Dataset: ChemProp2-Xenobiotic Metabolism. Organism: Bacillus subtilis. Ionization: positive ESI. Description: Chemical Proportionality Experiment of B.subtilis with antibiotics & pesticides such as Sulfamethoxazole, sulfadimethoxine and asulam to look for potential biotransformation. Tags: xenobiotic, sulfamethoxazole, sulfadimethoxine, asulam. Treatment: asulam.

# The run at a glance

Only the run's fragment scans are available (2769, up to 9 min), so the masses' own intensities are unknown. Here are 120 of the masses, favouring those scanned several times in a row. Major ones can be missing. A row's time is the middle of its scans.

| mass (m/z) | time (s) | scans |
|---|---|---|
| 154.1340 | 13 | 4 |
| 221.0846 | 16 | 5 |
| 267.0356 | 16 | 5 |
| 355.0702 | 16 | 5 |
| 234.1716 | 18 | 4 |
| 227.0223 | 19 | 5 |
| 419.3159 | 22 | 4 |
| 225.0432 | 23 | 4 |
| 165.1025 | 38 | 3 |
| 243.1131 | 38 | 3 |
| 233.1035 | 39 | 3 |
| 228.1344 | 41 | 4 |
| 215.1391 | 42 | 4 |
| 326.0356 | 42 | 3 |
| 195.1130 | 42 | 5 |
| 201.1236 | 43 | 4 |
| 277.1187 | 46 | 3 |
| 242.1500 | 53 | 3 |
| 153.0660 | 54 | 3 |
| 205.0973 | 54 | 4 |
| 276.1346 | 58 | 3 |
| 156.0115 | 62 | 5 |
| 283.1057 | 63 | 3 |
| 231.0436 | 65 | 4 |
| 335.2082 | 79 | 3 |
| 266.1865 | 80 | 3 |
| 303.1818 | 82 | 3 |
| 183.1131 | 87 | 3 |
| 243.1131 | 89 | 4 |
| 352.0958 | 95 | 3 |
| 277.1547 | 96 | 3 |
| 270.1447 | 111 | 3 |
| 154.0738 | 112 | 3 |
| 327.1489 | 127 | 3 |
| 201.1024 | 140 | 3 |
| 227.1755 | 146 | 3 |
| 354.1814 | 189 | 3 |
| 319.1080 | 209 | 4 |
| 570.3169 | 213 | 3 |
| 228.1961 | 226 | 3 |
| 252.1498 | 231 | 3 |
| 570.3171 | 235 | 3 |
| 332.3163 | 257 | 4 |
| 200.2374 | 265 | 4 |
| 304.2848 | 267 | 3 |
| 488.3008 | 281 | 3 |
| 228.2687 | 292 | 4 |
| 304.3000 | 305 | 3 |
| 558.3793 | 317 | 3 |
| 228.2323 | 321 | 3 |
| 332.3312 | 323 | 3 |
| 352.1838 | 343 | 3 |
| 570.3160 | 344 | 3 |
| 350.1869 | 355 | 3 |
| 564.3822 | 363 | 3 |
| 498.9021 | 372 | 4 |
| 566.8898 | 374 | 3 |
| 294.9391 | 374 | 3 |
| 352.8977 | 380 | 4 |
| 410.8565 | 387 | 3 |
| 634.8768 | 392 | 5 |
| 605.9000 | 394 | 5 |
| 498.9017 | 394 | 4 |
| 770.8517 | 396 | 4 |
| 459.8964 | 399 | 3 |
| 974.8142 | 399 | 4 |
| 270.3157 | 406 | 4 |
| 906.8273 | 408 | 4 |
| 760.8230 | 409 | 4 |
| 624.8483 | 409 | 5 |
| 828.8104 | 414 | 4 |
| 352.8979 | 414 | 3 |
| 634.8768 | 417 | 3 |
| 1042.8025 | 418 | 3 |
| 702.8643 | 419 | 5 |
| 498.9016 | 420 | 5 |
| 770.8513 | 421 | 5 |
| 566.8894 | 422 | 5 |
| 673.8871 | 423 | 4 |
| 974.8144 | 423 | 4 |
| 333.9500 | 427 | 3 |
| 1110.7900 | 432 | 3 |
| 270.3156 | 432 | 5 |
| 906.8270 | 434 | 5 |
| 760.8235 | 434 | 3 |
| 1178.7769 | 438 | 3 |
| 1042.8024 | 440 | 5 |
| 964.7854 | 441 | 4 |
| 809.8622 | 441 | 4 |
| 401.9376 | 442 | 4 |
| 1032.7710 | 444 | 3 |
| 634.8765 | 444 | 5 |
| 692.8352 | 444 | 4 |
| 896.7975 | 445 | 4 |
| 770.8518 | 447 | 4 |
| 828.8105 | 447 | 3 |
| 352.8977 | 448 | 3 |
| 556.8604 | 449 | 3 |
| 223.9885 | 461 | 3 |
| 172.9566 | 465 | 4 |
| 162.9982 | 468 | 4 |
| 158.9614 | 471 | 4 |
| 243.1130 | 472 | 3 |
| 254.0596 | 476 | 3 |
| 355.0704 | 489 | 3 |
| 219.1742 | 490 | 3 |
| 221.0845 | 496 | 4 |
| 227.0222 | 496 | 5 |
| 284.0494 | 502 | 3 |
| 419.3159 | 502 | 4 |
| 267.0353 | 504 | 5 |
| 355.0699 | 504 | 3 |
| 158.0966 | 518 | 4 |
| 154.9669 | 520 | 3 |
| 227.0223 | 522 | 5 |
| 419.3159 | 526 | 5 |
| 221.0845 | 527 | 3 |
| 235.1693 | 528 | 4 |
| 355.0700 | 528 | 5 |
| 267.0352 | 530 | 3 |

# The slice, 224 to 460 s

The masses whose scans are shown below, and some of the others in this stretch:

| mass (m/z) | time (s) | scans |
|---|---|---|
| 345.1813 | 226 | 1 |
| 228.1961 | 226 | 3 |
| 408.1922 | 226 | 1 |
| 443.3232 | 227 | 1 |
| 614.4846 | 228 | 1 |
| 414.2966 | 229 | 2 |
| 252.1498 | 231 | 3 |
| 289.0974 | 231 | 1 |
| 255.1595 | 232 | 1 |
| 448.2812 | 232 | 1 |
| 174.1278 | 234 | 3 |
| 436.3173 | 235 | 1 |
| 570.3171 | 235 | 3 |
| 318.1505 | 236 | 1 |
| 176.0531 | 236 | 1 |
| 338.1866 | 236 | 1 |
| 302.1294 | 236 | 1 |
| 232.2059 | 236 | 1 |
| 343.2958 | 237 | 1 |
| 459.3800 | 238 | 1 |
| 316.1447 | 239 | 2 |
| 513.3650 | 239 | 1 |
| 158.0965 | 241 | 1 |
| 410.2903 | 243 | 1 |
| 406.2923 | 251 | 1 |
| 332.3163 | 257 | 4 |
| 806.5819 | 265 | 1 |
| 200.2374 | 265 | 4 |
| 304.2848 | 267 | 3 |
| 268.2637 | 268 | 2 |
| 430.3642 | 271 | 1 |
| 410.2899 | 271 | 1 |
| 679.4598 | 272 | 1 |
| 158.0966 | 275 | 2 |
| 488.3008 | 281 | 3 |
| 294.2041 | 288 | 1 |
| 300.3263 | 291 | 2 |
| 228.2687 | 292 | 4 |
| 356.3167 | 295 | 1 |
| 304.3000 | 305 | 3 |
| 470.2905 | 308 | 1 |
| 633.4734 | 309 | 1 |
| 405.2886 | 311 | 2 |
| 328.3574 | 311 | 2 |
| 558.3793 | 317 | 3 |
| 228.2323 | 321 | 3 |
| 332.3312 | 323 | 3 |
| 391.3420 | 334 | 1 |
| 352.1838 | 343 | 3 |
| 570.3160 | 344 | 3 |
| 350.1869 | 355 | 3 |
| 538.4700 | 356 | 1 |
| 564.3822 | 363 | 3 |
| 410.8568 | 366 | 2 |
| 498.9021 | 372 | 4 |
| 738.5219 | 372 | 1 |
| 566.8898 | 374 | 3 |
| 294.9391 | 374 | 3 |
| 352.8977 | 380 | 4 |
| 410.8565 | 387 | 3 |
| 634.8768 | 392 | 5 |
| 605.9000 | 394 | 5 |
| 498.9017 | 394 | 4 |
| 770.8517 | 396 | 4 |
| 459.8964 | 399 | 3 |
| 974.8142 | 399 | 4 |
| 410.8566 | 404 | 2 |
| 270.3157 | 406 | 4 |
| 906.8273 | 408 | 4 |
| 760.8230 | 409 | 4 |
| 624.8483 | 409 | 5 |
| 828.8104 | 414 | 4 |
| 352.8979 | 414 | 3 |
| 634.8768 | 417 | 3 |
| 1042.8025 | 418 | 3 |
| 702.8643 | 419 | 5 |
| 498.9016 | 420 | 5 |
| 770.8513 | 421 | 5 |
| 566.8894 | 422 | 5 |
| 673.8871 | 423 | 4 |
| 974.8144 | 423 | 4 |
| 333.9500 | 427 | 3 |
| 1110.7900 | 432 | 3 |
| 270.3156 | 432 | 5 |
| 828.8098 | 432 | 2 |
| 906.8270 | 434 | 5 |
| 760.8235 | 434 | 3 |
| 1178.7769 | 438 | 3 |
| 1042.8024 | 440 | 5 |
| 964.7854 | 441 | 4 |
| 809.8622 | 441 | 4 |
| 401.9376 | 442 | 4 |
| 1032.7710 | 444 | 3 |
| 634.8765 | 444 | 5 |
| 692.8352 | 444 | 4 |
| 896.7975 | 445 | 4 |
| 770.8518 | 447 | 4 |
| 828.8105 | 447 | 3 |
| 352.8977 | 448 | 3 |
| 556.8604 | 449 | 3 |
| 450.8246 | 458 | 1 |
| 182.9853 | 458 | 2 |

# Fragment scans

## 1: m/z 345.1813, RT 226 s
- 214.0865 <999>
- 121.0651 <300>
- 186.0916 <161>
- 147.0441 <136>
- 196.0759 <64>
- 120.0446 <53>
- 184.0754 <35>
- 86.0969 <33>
Likely formula C19H24N2O4 ([M+H]+, ion C19H25N2O4+).
Assigned peaks:
214.0865 = C13H12NO2+
196.0759 = C13H10NO+
186.0916 = C12H12NO+
147.0441 = C9H7O2+
121.0651 = C8H9O+
120.0446 = C7H6NO+

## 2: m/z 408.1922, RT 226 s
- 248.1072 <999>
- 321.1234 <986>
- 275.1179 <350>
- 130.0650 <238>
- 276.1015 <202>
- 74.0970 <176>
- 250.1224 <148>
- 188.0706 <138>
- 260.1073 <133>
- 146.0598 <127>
Likely formula C23H25N3O4 ([M+H]+, ion C23H26N3O4+).
Assigned peaks:
321.1234 = C19H17N2O3+ (C4H9NO lost)
275.1179 = C18H15N2O+
260.1073 = C18H14NO+
250.1224 = C17H16NO+
248.1072 = C17H14NO+
188.0706 = C11H10NO2+
146.0598 = C9H8NO+
130.0650 = C9H8N+
74.0970 = C4H12N+

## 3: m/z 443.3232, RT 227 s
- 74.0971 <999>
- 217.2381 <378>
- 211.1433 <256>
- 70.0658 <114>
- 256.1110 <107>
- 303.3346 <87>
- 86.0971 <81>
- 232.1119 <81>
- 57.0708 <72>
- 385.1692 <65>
By mass alone: 86.0971 C5H12N+, 74.0971 C4H12N+.

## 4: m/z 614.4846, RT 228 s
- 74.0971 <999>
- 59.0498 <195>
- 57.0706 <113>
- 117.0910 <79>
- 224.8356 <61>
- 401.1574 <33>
By mass alone: 117.0910 C6H13O2+, 74.0971 C4H12N+.

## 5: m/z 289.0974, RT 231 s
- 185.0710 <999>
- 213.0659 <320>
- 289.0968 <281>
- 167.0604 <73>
Tentatively Eudistomin y1, O=C(c1ccc(O)cc1)c1nccc2c1[nH]c1ccccc12 (C18H12N2O2, [M+H]+).
Structure candidates for C18H12N2O2 [M+H]+, most likely first:
Eudistomin y1, O=C(c1ccc(O)cc1)c1nccc2c1[nH]c1ccccc12 0.54
not listed 0.46
Assigned peaks:
289.0968 = C18H13N2O2+ precursor
213.0659 = C12H9N2O2+ (C6H4 lost)
185.0710 = C11H9N2O+
167.0604 = C11H7N2+

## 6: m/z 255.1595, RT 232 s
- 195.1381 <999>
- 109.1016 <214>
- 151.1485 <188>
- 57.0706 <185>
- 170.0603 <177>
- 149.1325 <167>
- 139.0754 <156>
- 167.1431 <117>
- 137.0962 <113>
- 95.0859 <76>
Likely formula C14H22O4 ([M+H]+, ion C14H23O4+).
Assigned peaks:
195.1381 = C12H19O2+ (C2H4O2 lost)
167.1431 = C11H19O+ (C3H4O3 lost)
151.1485 = C11H19+
149.1325 = C11H17+
139.0754 = C8H11O2+
137.0962 = C9H13O+
109.1016 = C8H13+
95.0859 = C7H11+
57.0706 = C4H9+

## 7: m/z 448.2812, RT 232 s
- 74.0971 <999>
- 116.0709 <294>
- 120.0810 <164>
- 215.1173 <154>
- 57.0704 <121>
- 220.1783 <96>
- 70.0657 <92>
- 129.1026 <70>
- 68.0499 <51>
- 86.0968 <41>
By mass alone: 129.1026 C6H13N2O+, 120.0810 C8H10N+, 116.0709 C5H10NO2+, 70.0657 C4H8N+, 68.0499 C4H6N+, 57.0704 C4H9+. Possible markers: 120.0810 (phenylalanine immonium).

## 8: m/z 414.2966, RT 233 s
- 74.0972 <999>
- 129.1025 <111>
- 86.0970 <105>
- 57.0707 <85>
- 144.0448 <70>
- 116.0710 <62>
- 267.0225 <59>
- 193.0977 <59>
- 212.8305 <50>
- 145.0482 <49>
By mass alone: 129.1025 C6H13N2O+, 116.0710 C5H10NO2+, 86.0970 C5H12N+.

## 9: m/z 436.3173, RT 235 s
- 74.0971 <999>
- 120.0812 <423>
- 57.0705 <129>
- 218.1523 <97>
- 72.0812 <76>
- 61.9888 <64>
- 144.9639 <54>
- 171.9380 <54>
Tentative composition C24H42N3O4+. Class: Carboxylic acids and derivatives.
Assigned peaks:
120.0812 = C8H10N+
74.0971 = C4H12N+
72.0812 = C4H10N+
57.0705 = C4H9+

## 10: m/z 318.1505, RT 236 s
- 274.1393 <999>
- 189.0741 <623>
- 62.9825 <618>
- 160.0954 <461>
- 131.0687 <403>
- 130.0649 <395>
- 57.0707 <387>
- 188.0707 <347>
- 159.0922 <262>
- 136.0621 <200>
By mass alone: 136.0621 C5H6N5+, 130.0649 C9H8N+. Possible markers: 136.0621 (protonated adenine), 130.0649 (indole methylene).

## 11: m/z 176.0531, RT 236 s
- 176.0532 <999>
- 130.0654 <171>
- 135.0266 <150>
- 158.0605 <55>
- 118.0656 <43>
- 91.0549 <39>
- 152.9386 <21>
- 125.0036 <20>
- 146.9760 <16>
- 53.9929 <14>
By mass alone: 130.0654 C9H8N+, 118.0656 C8H8N+, 91.0549 C7H7+. Possible markers: 130.0654 (indole methylene), 91.0549 (benzyl or tropylium).

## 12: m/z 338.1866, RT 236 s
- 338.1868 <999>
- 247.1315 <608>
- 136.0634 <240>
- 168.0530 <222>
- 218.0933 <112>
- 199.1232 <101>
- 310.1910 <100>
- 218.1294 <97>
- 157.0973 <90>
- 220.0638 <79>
Tentative composition C20H24N3O2+.
Assigned peaks:
338.1868 = C20H24N3O2+ precursor
247.1315 = C13H17N3O2+•
220.0638 = C14H8N2O+•
218.1294 = C12H16N3O+
218.0933 = C11H12N3O2+
199.1232 = C13H15N2+
157.0973 = C7H13N2O2+
136.0634 = C7H8N2O+•

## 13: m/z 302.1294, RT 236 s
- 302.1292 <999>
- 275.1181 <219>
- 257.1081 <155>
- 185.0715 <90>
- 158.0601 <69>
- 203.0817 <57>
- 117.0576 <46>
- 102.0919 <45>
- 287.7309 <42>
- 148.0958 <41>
Tentative composition C19H16N3O+.
Assigned peaks:
302.1292 = C19H16N3O+ precursor
275.1181 = C18H15N2O+ (HCN lost)
257.1081 = C18H13N2+ (CH3NO lost)
185.0715 = C11H9N2O+
158.0601 = C10H8NO+
117.0576 = C8H7N+•

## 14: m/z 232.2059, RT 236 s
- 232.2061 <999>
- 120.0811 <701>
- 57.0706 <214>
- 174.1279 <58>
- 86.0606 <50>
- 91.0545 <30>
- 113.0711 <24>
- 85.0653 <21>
Likely formula C16H25N ([M+H]+, ion C16H26N+).
Assigned peaks:
232.2061 = C16H26N+ precursor
174.1279 = C12H16N+ (C4H10 lost)
120.0811 = C8H10N+
91.0545 = C7H7+
57.0706 = C4H9+

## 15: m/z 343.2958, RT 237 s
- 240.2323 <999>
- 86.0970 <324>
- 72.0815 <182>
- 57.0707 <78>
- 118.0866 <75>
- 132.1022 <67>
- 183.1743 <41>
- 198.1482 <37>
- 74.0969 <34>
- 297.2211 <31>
Tentative: Lauramidopropyl betaine (C19H38N2O3, [M+H]+), CCCCCCCCCCCC(=O)NCCC[N+](C)(C)CC(=O)[O-], or a close isomer. Chain isomers are possible.
Assigned peaks:
240.2323 = C15H30NO+
183.1743 = C12H23O+
57.0707 = C4H9+

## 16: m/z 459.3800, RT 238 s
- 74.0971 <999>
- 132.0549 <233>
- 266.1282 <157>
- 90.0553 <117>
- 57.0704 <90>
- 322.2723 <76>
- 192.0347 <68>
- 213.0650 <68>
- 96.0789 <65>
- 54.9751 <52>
Candidate ion formulas, none certain: C25H51N2O5+ 0.34. By mass alone: 90.0553 C3H8NO2+, 74.0971 C4H12N+, 57.0704 C4H9+.

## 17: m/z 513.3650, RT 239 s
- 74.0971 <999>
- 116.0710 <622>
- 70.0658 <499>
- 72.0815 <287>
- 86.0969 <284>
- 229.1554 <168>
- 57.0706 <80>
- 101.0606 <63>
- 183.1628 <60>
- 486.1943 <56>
By mass alone: 116.0710 C5H10NO2+, 86.0969 C5H12N+, 74.0971 C4H12N+. Possible markers: 86.0969 (leucine or isoleucine immonium).

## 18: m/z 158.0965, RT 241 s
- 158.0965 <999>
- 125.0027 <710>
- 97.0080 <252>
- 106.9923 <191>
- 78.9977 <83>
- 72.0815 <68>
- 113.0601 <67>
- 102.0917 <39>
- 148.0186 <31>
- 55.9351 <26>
Tentative composition C11H12N+. Possibly formed in the source. Much of the strong signal is not assigned to this ion.

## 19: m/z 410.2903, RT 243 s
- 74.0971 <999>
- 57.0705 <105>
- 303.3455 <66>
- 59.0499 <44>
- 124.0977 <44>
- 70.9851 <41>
Tentative composition C23H40NO5+.
Assigned peaks:
74.0971 = C4H12N+
59.0499 = C3H7O+
57.0705 = C4H9+

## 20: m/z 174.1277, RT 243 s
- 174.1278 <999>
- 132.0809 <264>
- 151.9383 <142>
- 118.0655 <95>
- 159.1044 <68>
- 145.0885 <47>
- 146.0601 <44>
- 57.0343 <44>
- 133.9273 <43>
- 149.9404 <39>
[M+H]+ of C12H15N, probably 2,2,4-Trimethyl-1,2-dihydroquinoline, CC1=CC(C)(C)Nc2ccccc21.
Structure candidates for C12H15N [M+H]+, most likely first:
2,2,4-Trimethyl-1,2-dihydroquinoline, CC1=CC(C)(C)Nc2ccccc21 0.80
not listed 0.20
Assigned peaks:
174.1278 = C12H16N+ precursor
159.1044 = C11H13N+•
145.0885 = C10H11N+•
132.0809 = C9H10N+ (C3H6 lost)
118.0655 = C8H8N+ (C4H8 lost)

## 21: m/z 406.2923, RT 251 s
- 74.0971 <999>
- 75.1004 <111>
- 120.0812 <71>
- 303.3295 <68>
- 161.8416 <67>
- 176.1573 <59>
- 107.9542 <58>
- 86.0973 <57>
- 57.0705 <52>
By mass alone: 120.0812 C8H10N+, 57.0705 C4H9+.

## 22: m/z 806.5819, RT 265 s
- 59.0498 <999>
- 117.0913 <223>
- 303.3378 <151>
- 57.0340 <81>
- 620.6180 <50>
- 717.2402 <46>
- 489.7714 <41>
By mass alone: 117.0913 C6H13O2+, 57.0340 C3H5O+.

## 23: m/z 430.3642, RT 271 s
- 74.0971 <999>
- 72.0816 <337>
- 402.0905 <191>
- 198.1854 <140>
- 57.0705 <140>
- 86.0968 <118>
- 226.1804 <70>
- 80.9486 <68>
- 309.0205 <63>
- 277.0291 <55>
By mass alone: 86.0968 C5H12N+, 74.0971 C4H12N+, 57.0705 C4H9+.

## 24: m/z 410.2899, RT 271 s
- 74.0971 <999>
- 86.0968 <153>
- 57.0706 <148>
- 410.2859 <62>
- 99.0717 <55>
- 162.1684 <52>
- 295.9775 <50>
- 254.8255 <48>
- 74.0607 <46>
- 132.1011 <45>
A weak lead: FA 19:2 amide of aspartic acid, C23H39NO5, [M+H]+.
Assigned peaks:
86.0968 = C5H12N+
74.0971 = C4H12N+
74.0607 = C3H8NO+
57.0706 = C4H9+

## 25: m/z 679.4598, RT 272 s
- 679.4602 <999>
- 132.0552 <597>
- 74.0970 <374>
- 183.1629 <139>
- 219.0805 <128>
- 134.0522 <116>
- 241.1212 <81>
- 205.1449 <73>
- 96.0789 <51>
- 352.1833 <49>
[M+Na]+ of C33H68O12, probably PPG (11), CC(O)COC(C)COC(C)COC(C)COC(C)COC(C)COC(C)COC(C)COC(C)COC(C)COC(C)CO. This ion alone may not settle the call.
Assigned peaks:
679.4602 = C33H68NaO12+ precursor
219.0805 = C16H11O+

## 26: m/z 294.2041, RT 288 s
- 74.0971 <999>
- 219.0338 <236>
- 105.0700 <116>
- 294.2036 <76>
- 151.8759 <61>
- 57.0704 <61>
Tentative composition C15H29NNaO3+.
Structure candidates for C15H29NO3 [M+Na]+, most likely first:
N-Dodecanoyl-N-methylglycine, CCCCCCCCCCCC(=O)N(C)CC(=O)O 0.30
not listed 0.70
Assigned peaks:
294.2036 = C15H29NNaO3+ precursor
105.0700 = C8H9+
74.0971 = C4H12N+
57.0704 = C4H9+

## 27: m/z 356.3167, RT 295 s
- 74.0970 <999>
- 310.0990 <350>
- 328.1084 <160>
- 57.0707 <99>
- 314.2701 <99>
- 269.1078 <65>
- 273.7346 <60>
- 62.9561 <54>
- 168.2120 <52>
Tentative composition C21H42NO3+.
Assigned peaks:
314.2701 = C18H36NO3+ (C3H6 lost)
74.0970 = C4H12N+
57.0707 = C4H9+

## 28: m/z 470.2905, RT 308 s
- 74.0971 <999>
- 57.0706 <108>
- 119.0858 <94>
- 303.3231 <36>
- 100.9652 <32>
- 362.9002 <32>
Candidate ion formulas, none certain: C28H40NO5+ 0.60. Top candidate: [M+H]+ of C28H39NO5. Under C28H40NO5+: peaks explained: 119.0858 C9H11+, 74.0971 C4H12N+, 57.0706 C4H9+.

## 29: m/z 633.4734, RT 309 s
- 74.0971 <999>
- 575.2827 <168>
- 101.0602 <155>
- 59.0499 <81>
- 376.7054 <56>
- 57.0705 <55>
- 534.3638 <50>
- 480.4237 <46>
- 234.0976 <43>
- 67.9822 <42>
By mass alone: 101.0602 C5H9O2+, 74.0971 C4H12N+.

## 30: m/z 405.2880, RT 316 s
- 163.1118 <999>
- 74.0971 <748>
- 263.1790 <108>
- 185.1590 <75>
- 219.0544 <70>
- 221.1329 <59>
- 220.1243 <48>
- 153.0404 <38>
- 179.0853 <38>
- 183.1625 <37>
By mass alone: 163.1118 C11H15O+, 74.0971 C4H12N+.

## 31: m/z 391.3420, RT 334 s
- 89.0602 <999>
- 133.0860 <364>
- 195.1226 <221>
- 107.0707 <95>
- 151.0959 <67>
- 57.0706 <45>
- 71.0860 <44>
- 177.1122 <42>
Likely 2-[2-[2-(2-tetradecoxyethoxy)ethoxy]ethoxy]ethanol, CCCCCCCCCCCCCCOCCOCCOCCOCCO or a close isomer (C22H46O5, [M+H]+). Class: Organooxygen compounds.
Assigned peaks:
195.1226 = C8H19O5+
151.0959 = C6H15O4+
107.0707 = C4H11O3+
71.0860 = C5H11+
57.0706 = C4H9+

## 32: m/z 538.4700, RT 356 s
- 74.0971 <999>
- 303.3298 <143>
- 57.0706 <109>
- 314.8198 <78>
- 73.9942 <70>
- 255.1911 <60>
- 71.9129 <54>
Tentative composition C29H64NO7+. A better scan would help confirm this.
Assigned peaks:
57.0706 = C4H9+

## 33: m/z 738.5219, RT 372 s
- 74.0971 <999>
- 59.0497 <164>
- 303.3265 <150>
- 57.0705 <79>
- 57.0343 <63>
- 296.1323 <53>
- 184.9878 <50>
Candidate ion formulas, none certain: C45H73NO5P+ 0.10. By mass alone: 74.0971 C4H12N+, 59.0497 C3H7O+, 57.0705 C4H9+.

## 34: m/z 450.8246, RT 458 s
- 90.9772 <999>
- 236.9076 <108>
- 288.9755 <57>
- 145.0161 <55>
Reads as inorganic or metal-containing ion.

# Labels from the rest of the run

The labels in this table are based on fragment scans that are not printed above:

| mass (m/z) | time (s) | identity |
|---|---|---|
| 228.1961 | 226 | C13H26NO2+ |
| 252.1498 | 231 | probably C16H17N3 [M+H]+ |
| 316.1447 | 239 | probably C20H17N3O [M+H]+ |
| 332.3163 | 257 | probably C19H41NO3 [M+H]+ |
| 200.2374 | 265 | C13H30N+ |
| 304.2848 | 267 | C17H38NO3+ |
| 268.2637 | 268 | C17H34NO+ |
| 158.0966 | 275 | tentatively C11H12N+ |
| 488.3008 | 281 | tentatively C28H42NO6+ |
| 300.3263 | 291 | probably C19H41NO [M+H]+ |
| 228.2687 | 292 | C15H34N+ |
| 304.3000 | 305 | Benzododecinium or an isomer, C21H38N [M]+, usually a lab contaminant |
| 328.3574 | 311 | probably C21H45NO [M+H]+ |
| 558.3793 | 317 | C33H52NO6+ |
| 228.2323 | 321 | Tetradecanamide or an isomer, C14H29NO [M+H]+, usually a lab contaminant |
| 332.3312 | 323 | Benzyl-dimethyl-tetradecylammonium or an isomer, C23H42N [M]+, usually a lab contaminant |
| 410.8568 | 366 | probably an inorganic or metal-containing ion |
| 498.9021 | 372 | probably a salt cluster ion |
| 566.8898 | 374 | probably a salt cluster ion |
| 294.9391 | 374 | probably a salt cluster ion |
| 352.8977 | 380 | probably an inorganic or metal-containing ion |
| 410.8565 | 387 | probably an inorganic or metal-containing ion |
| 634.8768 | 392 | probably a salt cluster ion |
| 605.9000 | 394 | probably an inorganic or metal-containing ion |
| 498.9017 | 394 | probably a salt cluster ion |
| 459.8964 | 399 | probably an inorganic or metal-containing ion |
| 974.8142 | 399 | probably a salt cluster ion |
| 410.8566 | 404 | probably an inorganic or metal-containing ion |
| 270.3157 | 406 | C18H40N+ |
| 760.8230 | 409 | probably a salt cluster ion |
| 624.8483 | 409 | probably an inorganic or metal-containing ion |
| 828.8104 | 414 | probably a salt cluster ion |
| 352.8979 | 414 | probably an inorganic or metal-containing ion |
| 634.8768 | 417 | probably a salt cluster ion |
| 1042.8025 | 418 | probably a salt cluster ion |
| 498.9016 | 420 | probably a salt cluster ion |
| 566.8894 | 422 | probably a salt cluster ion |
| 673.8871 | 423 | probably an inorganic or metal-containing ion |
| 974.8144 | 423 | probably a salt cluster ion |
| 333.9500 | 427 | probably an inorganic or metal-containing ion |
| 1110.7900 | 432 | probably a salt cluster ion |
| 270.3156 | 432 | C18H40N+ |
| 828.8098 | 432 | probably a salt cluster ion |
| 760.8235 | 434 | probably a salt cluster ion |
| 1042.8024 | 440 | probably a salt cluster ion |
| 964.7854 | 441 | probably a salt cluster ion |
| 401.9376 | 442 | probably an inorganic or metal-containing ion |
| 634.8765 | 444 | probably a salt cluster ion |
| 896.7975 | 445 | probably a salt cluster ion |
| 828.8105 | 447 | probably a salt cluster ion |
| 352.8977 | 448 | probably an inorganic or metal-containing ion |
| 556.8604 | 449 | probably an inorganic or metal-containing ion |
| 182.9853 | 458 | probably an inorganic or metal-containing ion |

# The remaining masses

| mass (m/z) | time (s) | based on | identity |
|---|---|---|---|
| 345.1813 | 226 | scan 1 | probably C19H24N2O4 [M+H]+ |
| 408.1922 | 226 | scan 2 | probably C23H25N3O4 [M+H]+ |
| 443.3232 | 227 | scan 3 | unlabelled |
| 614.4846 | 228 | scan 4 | unlabelled |
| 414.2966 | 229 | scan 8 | unlabelled |
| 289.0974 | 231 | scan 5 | tentatively Eudistomin y1, C18H12N2O2 [M+H]+ |
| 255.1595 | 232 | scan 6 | probably C14H22O4 [M+H]+ |
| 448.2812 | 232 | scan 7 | unlabelled |
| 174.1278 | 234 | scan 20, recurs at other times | likely 2,2,4-Trimethyl-1,2-dihydroquinoline, C12H15N [M+H]+, usually a lab contaminant (perhaps background, or a peak's tail) |
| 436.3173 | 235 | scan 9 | tentatively C24H42N3O4+ |
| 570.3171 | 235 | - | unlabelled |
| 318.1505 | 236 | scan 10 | unlabelled |
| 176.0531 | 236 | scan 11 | unlabelled |
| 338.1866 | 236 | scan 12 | tentatively C20H24N3O2+ |
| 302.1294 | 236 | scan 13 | tentatively C19H16N3O+ |
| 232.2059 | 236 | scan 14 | probably C16H25N [M+H]+ |
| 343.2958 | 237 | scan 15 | tentatively Lauramidopropyl betaine or an isomer, C19H38N2O3 [M+H]+, usually a lab contaminant |
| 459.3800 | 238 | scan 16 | unlabelled |
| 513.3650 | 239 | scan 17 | unlabelled |
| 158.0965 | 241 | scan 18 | tentatively C11H12N+ (the spectrum may be mixed) |
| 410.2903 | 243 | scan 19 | tentatively C23H40NO5+ |
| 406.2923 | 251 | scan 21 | unlabelled |
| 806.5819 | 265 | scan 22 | unlabelled |
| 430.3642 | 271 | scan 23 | unlabelled |
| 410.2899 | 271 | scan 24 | tentatively FA 19:2 amide of aspartic acid, C23H39NO5 [M+H]+ |
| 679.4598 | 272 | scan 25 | likely PPG (11), C33H68O12 [M+Na]+, usually a lab contaminant |
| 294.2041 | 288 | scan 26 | tentatively C15H29NNaO3+ |
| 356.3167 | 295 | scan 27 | tentatively C21H42NO3+ |
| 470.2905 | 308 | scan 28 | unlabelled |
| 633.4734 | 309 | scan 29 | unlabelled |
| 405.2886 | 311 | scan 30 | unlabelled |
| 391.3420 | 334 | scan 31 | likely 2-[2-[2-(2-tetradecoxyethoxy)ethoxy]ethoxy]ethanol or an isomer, C22H46O5 [M+H]+, usually a lab contaminant |
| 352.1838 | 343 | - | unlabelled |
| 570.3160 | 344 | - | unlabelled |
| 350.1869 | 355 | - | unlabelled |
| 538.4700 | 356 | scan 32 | tentatively C29H64NO7+ |
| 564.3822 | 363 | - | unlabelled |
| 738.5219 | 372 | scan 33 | unlabelled |
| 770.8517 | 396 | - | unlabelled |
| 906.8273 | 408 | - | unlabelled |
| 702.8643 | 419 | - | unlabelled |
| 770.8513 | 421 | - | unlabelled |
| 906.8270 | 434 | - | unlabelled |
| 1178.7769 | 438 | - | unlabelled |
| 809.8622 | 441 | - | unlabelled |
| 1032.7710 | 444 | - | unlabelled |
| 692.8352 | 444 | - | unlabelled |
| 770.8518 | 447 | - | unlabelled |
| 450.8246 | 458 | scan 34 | probably an inorganic or metal-containing ion |